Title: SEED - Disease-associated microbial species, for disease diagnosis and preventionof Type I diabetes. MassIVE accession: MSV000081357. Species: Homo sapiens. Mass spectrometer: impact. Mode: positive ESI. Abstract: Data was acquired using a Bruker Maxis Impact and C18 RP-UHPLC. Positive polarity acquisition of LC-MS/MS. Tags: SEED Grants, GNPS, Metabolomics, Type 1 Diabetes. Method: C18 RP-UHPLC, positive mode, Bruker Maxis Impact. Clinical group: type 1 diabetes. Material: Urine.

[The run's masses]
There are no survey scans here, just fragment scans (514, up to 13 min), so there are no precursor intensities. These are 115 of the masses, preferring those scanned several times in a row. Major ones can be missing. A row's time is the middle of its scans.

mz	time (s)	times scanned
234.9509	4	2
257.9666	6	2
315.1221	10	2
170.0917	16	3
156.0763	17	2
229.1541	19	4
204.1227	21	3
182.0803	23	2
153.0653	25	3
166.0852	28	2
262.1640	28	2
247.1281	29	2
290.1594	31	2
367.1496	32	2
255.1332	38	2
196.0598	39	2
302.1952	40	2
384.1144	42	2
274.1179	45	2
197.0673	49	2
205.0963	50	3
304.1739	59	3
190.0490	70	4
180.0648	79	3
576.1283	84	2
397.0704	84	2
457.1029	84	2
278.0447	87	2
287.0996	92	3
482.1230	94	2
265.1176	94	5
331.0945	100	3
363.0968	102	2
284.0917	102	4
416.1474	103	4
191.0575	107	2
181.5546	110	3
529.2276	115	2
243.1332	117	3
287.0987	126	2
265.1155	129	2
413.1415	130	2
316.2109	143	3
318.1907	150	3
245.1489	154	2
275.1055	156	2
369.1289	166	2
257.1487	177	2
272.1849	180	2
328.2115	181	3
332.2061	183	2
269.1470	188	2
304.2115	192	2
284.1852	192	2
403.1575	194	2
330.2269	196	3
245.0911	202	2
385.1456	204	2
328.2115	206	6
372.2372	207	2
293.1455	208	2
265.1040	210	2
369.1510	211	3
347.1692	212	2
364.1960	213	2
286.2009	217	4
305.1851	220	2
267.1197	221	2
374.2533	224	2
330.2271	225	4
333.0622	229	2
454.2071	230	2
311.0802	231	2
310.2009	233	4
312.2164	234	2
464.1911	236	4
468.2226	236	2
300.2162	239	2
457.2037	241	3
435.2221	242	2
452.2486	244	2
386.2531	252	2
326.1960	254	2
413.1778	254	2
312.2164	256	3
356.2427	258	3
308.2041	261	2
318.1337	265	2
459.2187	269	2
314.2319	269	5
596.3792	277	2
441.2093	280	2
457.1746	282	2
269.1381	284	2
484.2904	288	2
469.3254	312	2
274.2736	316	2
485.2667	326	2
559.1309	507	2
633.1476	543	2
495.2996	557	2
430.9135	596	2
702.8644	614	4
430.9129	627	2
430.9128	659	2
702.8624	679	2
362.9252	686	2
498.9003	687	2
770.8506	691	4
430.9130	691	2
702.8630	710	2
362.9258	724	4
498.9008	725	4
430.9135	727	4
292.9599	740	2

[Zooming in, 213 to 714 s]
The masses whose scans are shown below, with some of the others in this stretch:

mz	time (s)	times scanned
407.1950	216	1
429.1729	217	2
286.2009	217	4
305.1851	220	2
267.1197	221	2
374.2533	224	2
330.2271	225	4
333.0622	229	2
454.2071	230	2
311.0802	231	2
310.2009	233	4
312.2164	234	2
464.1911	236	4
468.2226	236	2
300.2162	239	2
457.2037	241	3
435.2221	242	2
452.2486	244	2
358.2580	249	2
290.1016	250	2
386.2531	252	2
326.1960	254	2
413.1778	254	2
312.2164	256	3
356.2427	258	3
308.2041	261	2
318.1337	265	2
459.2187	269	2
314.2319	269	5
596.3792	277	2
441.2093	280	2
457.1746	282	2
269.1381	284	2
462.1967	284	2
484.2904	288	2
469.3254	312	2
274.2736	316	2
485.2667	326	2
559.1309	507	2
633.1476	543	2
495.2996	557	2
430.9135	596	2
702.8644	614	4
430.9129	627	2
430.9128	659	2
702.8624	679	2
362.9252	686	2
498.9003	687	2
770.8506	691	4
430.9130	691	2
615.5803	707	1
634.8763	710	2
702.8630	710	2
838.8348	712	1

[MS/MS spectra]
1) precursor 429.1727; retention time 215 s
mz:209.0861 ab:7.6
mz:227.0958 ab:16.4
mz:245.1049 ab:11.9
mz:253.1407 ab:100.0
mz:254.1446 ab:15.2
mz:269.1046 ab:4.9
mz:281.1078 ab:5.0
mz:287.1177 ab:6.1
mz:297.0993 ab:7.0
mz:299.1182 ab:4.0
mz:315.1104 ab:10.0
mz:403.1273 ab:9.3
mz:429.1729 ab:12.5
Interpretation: Likely formula C18H30O10 ([M+Na]+, ion C18H30NaO10+). A better scan would help confirm this.
Annotated peaks:
  m/z 253.1407 C12H22NaO4+
  m/z 429.1729 C18H30NaO10+ (precursor)

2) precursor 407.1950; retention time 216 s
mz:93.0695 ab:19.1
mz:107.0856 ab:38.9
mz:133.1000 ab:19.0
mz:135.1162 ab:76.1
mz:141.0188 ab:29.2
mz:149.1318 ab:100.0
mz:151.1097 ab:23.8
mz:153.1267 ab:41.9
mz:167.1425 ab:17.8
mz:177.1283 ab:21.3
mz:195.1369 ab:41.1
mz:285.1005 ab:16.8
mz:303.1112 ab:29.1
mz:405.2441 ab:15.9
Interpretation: Small ions: 149.1318 C11H17+, 135.1162 C10H15+, 133.1000 C10H13+, 107.0856 C8H11+, 93.0695 C7H9+. No formula scored well. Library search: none.

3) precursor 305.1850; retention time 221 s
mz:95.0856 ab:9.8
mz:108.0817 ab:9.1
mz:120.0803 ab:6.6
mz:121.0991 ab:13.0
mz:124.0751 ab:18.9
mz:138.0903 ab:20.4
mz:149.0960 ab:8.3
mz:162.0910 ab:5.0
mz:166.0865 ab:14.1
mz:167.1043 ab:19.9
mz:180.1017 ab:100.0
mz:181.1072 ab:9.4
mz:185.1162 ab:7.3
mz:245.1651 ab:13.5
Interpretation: Ion formula C17H25N2O3+; adduct and structure open. A better scan would help confirm this.
Annotated peaks:
  m/z 95.0856 C7H11+
  m/z 120.0803 C8H10N+
  m/z 124.0751 C7H10NO+
  m/z 138.0903 C8H12NO+
  m/z 149.0960 C10H13O+
  m/z 162.0910 C10H12NO+
  m/z 166.0865 C9H12NO2+
  m/z 180.1017 C10H14NO2+
  m/z 185.1162 C10H17O3+
  m/z 245.1651 C15H21N2O+ loss of C2H4O2

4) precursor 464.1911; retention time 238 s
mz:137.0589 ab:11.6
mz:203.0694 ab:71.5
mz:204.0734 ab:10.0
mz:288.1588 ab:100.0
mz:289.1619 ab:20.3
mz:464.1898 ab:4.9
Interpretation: Likely formula C23H29NO9 ([M+H]+, ion C23H30NO9+). Likely class: Organooxygen compounds.
Annotated peaks:
  m/z 137.0589 C8H9O2+
  m/z 203.0694 C12H11O3+
  m/z 288.1588 C17H22NO3+
  m/z 464.1898 C23H30NO9+ (precursor)
Structure candidates for C23H29NO9 [M+H]+, most likely first:
  COc1cc(C=CC=CC(=O)N2CCCCC2)ccc1OC1OC(C(=O)O)C(O)C(O)C1O (in silico), p=0.21
  COc1ccc(C=CC=CC(=O)N2CCCCC2)cc1OC1OC(C(=O)O)C(O)C(O)C1O (in silico), p=0.03
  none of these, p=0.76

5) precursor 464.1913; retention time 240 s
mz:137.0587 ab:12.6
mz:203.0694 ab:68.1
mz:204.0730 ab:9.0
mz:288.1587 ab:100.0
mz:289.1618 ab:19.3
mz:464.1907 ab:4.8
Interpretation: Likely formula C23H29NO9 ([M+H]+, ion C23H30NO9+). Likely class: Organooxygen compounds.
Annotated peaks:
  m/z 137.0587 C8H9O2+
  m/z 203.0694 C12H11O3+
  m/z 288.1587 C17H22NO3+
  m/z 464.1907 C23H30NO9+ (precursor)
Structure candidates for C23H29NO9 [M+H]+, most likely first:
  COc1cc(C=CC=CC(=O)N2CCCCC2)ccc1OC1OC(C(=O)O)C(O)C(O)C1O (in silico), p=0.21
  COc1ccc(C=CC=CC(=O)N2CCCCC2)cc1OC1OC(C(=O)O)C(O)C(O)C1O (in silico), p=0.03
  none of these, p=0.76

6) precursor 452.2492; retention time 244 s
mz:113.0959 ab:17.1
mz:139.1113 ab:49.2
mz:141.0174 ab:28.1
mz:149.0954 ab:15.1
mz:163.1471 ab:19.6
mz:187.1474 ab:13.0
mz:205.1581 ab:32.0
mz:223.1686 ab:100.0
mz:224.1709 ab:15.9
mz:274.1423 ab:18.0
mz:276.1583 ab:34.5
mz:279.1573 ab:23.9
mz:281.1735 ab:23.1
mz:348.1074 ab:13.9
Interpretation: Likely formula C20H34O10 ([M+NH4]+, ion C20H38NO10+).
Annotated peaks:
  m/z 113.0959 C7H13O+
  m/z 139.1113 C9H15O+
  m/z 141.0174 C6H5O4+
  m/z 149.0954 C10H13O+
  m/z 163.1471 C12H19+
  m/z 187.1474 C14H19+
  m/z 205.1581 C14H21O+
  m/z 223.1686 C14H23O2+

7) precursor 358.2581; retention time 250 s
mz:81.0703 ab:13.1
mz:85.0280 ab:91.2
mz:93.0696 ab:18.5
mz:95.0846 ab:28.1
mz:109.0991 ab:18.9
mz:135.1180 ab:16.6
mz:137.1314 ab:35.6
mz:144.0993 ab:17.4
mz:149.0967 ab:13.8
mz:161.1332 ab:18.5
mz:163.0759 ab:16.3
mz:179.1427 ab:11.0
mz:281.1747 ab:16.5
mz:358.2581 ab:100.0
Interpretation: Ion formula C19H36NO5+; adduct and structure open.
Annotated peaks:
  m/z 81.0703 C6H9+
  m/z 85.0280 C4H5O2+
  m/z 93.0696 C7H9+
  m/z 95.0846 C7H11+
  m/z 137.1314 C10H17+
  m/z 179.1427 C12H19O+
  m/z 281.1747 C16H25O4+
  m/z 358.2581 C19H36NO5+ (precursor)

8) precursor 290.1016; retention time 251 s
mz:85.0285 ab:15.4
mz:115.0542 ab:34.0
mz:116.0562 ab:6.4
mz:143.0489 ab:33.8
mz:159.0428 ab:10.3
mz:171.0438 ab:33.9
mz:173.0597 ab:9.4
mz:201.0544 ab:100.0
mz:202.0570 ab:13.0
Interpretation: Ion formula C15H16NO5+; adduct and structure open. Likely class: Carboxylic acids and derivatives.
Annotated peaks:
  m/z 85.0285 C4H5O2+
  m/z 115.0542 C9H7+
  m/z 143.0489 C10H7O+
  m/z 159.0428 C10H7O2+
  m/z 171.0438 C11H7O2+
  m/z 173.0597 C11H9O2+
  m/z 201.0544 C12H9O3+ loss of C3H7NO2

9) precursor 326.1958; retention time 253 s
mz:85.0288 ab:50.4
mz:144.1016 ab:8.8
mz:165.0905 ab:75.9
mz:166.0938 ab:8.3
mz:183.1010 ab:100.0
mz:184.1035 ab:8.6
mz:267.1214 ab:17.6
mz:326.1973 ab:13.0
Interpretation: [M+H]+ of CAR 10:3;O, C17H27NO5 (rule-based lipid annotation). The places of the oxygens and of any double bond are not determined.
Annotated peaks:
  m/z 85.0288 C4H5O2+
  m/z 144.1016 C7H14NO2+
  m/z 165.0905 C10H13O2+
  m/z 183.1010 C10H15O3+
  m/z 267.1214 C14H19O5+ loss of C3H9N
  m/z 326.1973 C17H28NO5+ (precursor)

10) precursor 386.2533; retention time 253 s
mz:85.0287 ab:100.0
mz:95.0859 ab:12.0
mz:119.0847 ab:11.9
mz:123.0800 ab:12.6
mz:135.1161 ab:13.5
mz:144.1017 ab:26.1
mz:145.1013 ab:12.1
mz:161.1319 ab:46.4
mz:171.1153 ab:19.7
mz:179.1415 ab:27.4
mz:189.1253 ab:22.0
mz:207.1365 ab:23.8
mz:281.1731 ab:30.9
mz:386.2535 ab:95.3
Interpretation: Fragments are those of a acylcarnitine. Mass fits CAR 13:2;O2, C20H35NO6, as [M+H]+.
Annotated peaks:
  m/z 85.0287 C4H5O2+
  m/z 95.0859 C7H11+
  m/z 119.0847 C9H11+
  m/z 123.0800 C8H11O+
  m/z 135.1161 C10H15+
  m/z 144.1017 C7H14NO2+
  m/z 145.1013 C11H13+
  m/z 161.1319 C12H17+
  m/z 171.1153 C13H15+
  m/z 179.1415 C12H19O+
  m/z 207.1365 C13H19O2+
  m/z 281.1731 C16H25O4+
  m/z 386.2535 C20H36NO6+ (precursor)

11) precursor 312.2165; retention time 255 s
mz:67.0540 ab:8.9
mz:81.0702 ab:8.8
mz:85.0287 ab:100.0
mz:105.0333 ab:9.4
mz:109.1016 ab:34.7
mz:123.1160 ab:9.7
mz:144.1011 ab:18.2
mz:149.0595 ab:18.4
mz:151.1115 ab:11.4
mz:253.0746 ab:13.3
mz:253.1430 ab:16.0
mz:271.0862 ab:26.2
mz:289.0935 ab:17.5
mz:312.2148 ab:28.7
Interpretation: Fragments are those of a acylcarnitine. Mass fits CAR 10:2, C17H29NO4, as [M+H]+. The chain is known only by its carbons and double bonds.
Annotated peaks:
  m/z 67.0540 C5H7+
  m/z 81.0702 C6H9+
  m/z 85.0287 C4H5O2+
  m/z 105.0333 C7H5O+
  m/z 109.1016 C8H13+
  m/z 123.1160 C9H15+
  m/z 144.1011 C7H14NO2+
  m/z 149.0595 C9H9O2+
  m/z 151.1115 C10H15O+
  m/z 253.1430 C14H21O4+ loss of C3H9N
  m/z 312.2148 C17H30NO4+ (precursor)

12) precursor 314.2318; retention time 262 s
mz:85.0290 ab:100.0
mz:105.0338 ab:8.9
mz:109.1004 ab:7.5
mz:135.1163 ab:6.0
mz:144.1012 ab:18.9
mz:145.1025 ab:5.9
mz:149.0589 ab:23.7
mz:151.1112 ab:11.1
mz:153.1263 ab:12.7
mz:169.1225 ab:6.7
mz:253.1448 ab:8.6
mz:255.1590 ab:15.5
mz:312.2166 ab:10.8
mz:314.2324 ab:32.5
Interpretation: [M+H]+ of CAR 10:1, C17H31NO4 (rule-based lipid annotation). The chain is known only by its carbons and double bonds.
Annotated peaks:
  m/z 85.0290 C4H5O2+
  m/z 105.0338 C7H5O+
  m/z 109.1004 C8H13+
  m/z 135.1163 C10H15+
  m/z 144.1012 C7H14NO2+
  m/z 149.0589 C9H9O2+
  m/z 151.1112 C10H15O+
  m/z 153.1263 C10H17O+
  m/z 169.1225 C10H17O2+
  m/z 255.1590 C14H23O4+ loss of C3H9N
  m/z 314.2324 C17H32NO4+ (precursor)

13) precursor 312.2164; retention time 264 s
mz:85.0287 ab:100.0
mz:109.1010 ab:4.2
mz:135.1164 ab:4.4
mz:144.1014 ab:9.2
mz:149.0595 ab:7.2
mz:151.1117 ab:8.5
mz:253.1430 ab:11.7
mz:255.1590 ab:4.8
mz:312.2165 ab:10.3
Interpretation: Fragments are those of a acylcarnitine. Mass fits CAR 10:2, C17H29NO4, as [M+H]+. Double-bond position and branching are not determined.
Annotated peaks:
  m/z 85.0287 C4H5O2+
  m/z 109.1010 C8H13+
  m/z 135.1164 C10H15+
  m/z 144.1014 C7H14NO2+
  m/z 149.0595 C9H9O2+
  m/z 151.1117 C10H15O+
  m/z 253.1430 C14H21O4+ loss of C3H9N
  m/z 255.1590 C14H23O4+ loss of C3H7N
  m/z 312.2165 C17H30NO4+ (precursor)

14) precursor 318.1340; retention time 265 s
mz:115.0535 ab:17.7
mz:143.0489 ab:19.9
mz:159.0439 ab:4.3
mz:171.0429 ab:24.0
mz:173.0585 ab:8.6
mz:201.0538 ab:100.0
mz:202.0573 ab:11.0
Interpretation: Ion formula C17H20NO5+; adduct and structure open.
Annotated peaks:
  m/z 115.0535 C9H7+
  m/z 143.0489 C10H7O+
  m/z 159.0439 C10H7O2+
  m/z 171.0429 C11H7O2+
  m/z 173.0585 C11H9O2+
  m/z 201.0538 C12H9O3+

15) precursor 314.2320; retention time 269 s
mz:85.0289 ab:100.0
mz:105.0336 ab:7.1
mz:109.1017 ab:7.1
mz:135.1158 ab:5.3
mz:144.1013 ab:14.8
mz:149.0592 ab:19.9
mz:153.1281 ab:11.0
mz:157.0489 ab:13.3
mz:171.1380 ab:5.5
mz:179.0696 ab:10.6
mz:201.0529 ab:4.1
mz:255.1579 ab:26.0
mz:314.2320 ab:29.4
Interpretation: Level 3: CAR 10:1 | C17H31NO4 | [M+H]+.
Annotated peaks:
  m/z 85.0289 C4H5O2+
  m/z 105.0336 C7H5O+
  m/z 109.1017 C8H13+
  m/z 135.1158 C10H15+
  m/z 144.1013 C7H14NO2+
  m/z 149.0592 C9H9O2+
  m/z 157.0489 C7H9O4+
  m/z 171.1380 C10H19O2+
  m/z 255.1579 C14H23O4+ loss of C3H9N
  m/z 314.2320 C17H32NO4+ (precursor)

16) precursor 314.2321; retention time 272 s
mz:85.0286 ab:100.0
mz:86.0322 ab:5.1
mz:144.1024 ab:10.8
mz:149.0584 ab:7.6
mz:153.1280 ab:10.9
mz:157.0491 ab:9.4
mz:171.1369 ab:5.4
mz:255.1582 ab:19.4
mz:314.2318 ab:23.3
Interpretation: Lipid: CAR 10:1 (C17H31NO4, [M+H]+).
Annotated peaks:
  m/z 85.0286 C4H5O2+
  m/z 144.1024 C7H14NO2+
  m/z 149.0584 C9H9O2+
  m/z 157.0491 C7H9O4+
  m/z 171.1369 C10H19O2+
  m/z 255.1582 C14H23O4+ loss of C3H9N
  m/z 314.2318 C17H32NO4+ (precursor)

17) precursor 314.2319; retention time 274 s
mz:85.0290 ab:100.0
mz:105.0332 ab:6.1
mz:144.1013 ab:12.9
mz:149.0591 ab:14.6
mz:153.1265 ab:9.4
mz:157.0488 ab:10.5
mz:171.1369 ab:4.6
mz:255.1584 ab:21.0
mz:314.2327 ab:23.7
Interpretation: acylcarnitine; CAR 10:1; C17H31NO4; [M+H]+.
Annotated peaks:
  m/z 85.0290 C4H5O2+
  m/z 105.0332 C7H5O+
  m/z 144.1013 C7H14NO2+
  m/z 149.0591 C9H9O2+
  m/z 153.1265 C10H17O+
  m/z 157.0488 C7H9O4+
  m/z 171.1369 C10H19O2+
  m/z 255.1584 C14H23O4+ loss of C3H9N
  m/z 314.2327 C17H32NO4+ (precursor)

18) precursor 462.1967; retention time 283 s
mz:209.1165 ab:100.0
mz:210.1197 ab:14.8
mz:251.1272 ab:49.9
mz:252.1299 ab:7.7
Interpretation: Likely formula C20H28O11 ([M+NH4]+, ion C20H32NO11+).
Annotated peaks:
  m/z 209.1165 C12H17O3+
  m/z 251.1272 C14H19O4+

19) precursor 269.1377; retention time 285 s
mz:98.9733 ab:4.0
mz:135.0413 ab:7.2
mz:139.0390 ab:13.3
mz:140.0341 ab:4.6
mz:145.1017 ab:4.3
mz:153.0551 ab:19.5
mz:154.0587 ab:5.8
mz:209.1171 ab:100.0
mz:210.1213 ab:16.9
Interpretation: Ion formula C14H21O5+; adduct and structure open. Another ion of the same compound would help confirm this.
Annotated peaks:
  m/z 139.0390 C7H7O3+
  m/z 153.0551 C8H9O3+
  m/z 209.1171 C12H17O3+ loss of C2H4O2

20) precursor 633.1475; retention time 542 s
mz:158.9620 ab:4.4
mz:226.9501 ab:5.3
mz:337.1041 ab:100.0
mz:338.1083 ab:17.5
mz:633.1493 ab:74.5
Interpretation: The ion is best explained as C18H39N2O16P2S+.
Annotated peaks:
  m/z 226.9501 C4H5O7P2+
  m/z 633.1493 C18H39N2O16P2S+ (precursor)

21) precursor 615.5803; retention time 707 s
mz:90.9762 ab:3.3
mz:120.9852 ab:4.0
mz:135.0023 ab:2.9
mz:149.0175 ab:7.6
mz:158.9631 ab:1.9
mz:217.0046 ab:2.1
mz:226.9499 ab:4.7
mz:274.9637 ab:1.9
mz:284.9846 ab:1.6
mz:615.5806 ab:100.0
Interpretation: Likely inorganic or metal-containing ion.

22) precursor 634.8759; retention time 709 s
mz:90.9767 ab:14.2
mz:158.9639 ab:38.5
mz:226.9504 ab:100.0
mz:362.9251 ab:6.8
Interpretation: Likely salt cluster ion.

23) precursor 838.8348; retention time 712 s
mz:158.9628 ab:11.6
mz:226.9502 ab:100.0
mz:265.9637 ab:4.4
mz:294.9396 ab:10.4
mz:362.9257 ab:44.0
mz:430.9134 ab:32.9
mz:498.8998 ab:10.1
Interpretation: Likely salt cluster ion.

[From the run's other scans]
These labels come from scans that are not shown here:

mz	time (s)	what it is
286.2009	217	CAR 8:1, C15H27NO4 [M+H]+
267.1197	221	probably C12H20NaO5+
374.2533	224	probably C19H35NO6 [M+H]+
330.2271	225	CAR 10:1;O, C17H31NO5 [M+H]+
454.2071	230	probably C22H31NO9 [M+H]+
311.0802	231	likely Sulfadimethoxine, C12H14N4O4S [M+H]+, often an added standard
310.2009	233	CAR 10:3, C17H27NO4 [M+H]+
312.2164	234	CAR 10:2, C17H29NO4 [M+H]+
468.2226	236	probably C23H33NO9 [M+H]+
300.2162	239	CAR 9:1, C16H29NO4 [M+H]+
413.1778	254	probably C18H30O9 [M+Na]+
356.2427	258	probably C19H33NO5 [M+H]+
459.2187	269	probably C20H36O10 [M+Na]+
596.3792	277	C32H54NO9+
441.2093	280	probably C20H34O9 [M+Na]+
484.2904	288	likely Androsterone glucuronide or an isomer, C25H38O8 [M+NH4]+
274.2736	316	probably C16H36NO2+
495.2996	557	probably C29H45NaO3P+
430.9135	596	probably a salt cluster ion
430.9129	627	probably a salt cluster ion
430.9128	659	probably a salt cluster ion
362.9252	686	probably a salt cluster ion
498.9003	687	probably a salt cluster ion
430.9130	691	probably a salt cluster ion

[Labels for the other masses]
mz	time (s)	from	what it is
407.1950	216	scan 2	unknown
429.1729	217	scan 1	probably C18H30O10 [M+Na]+
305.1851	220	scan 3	probably C17H25N2O3+
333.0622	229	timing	probably [M+Na]+ of the molecule that gives 311.0802 (likely Sulfadimethoxine), often an added standard
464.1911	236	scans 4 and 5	probably C23H29NO9 [M+H]+
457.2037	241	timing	probably [M+Na]+ of the molecule that gives 452.2486 (C20H34O10)
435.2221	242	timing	probably [M+H]+ of the molecule that gives 452.2486 (C20H34O10)
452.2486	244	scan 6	probably C20H34O10 [M+NH4]+
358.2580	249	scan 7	C19H36NO5+
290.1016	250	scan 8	C15H16NO5+
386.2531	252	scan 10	CAR 13:2;O2, C20H35NO6 [M+H]+
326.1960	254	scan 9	CAR 10:3;O, C17H27NO5 [M+H]+
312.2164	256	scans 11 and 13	CAR 10:2, C17H29NO4 [M+H]+
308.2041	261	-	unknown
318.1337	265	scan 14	C17H20NO5+
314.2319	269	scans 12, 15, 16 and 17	CAR 10:1, C17H31NO4 [M+H]+
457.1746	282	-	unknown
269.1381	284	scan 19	probably C14H21O5+
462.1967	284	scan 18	probably C20H28O11 [M+NH4]+
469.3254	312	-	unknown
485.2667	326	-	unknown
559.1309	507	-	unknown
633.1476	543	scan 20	C18H39N2O16P2S+
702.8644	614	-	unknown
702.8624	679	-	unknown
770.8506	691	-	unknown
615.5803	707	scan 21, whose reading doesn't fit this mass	unknown
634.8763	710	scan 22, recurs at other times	probably a salt cluster ion (perhaps background, or a peak's tail)
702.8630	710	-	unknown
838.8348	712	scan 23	probably a salt cluster ion

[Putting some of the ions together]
- At 231 s, 2 masses probably come from one molecule, likely Sulfadimethoxine (C12H14N4O4S), often an added standard: 311.0802 [M+H]+ and 333.0622 [M+Na]+.
- At 244 s, 3 masses probably come from one molecule, C20H34O10: 452.2486 [M+NH4]+, 435.2221 [M+H]+ and 457.2037 [M+Na]+.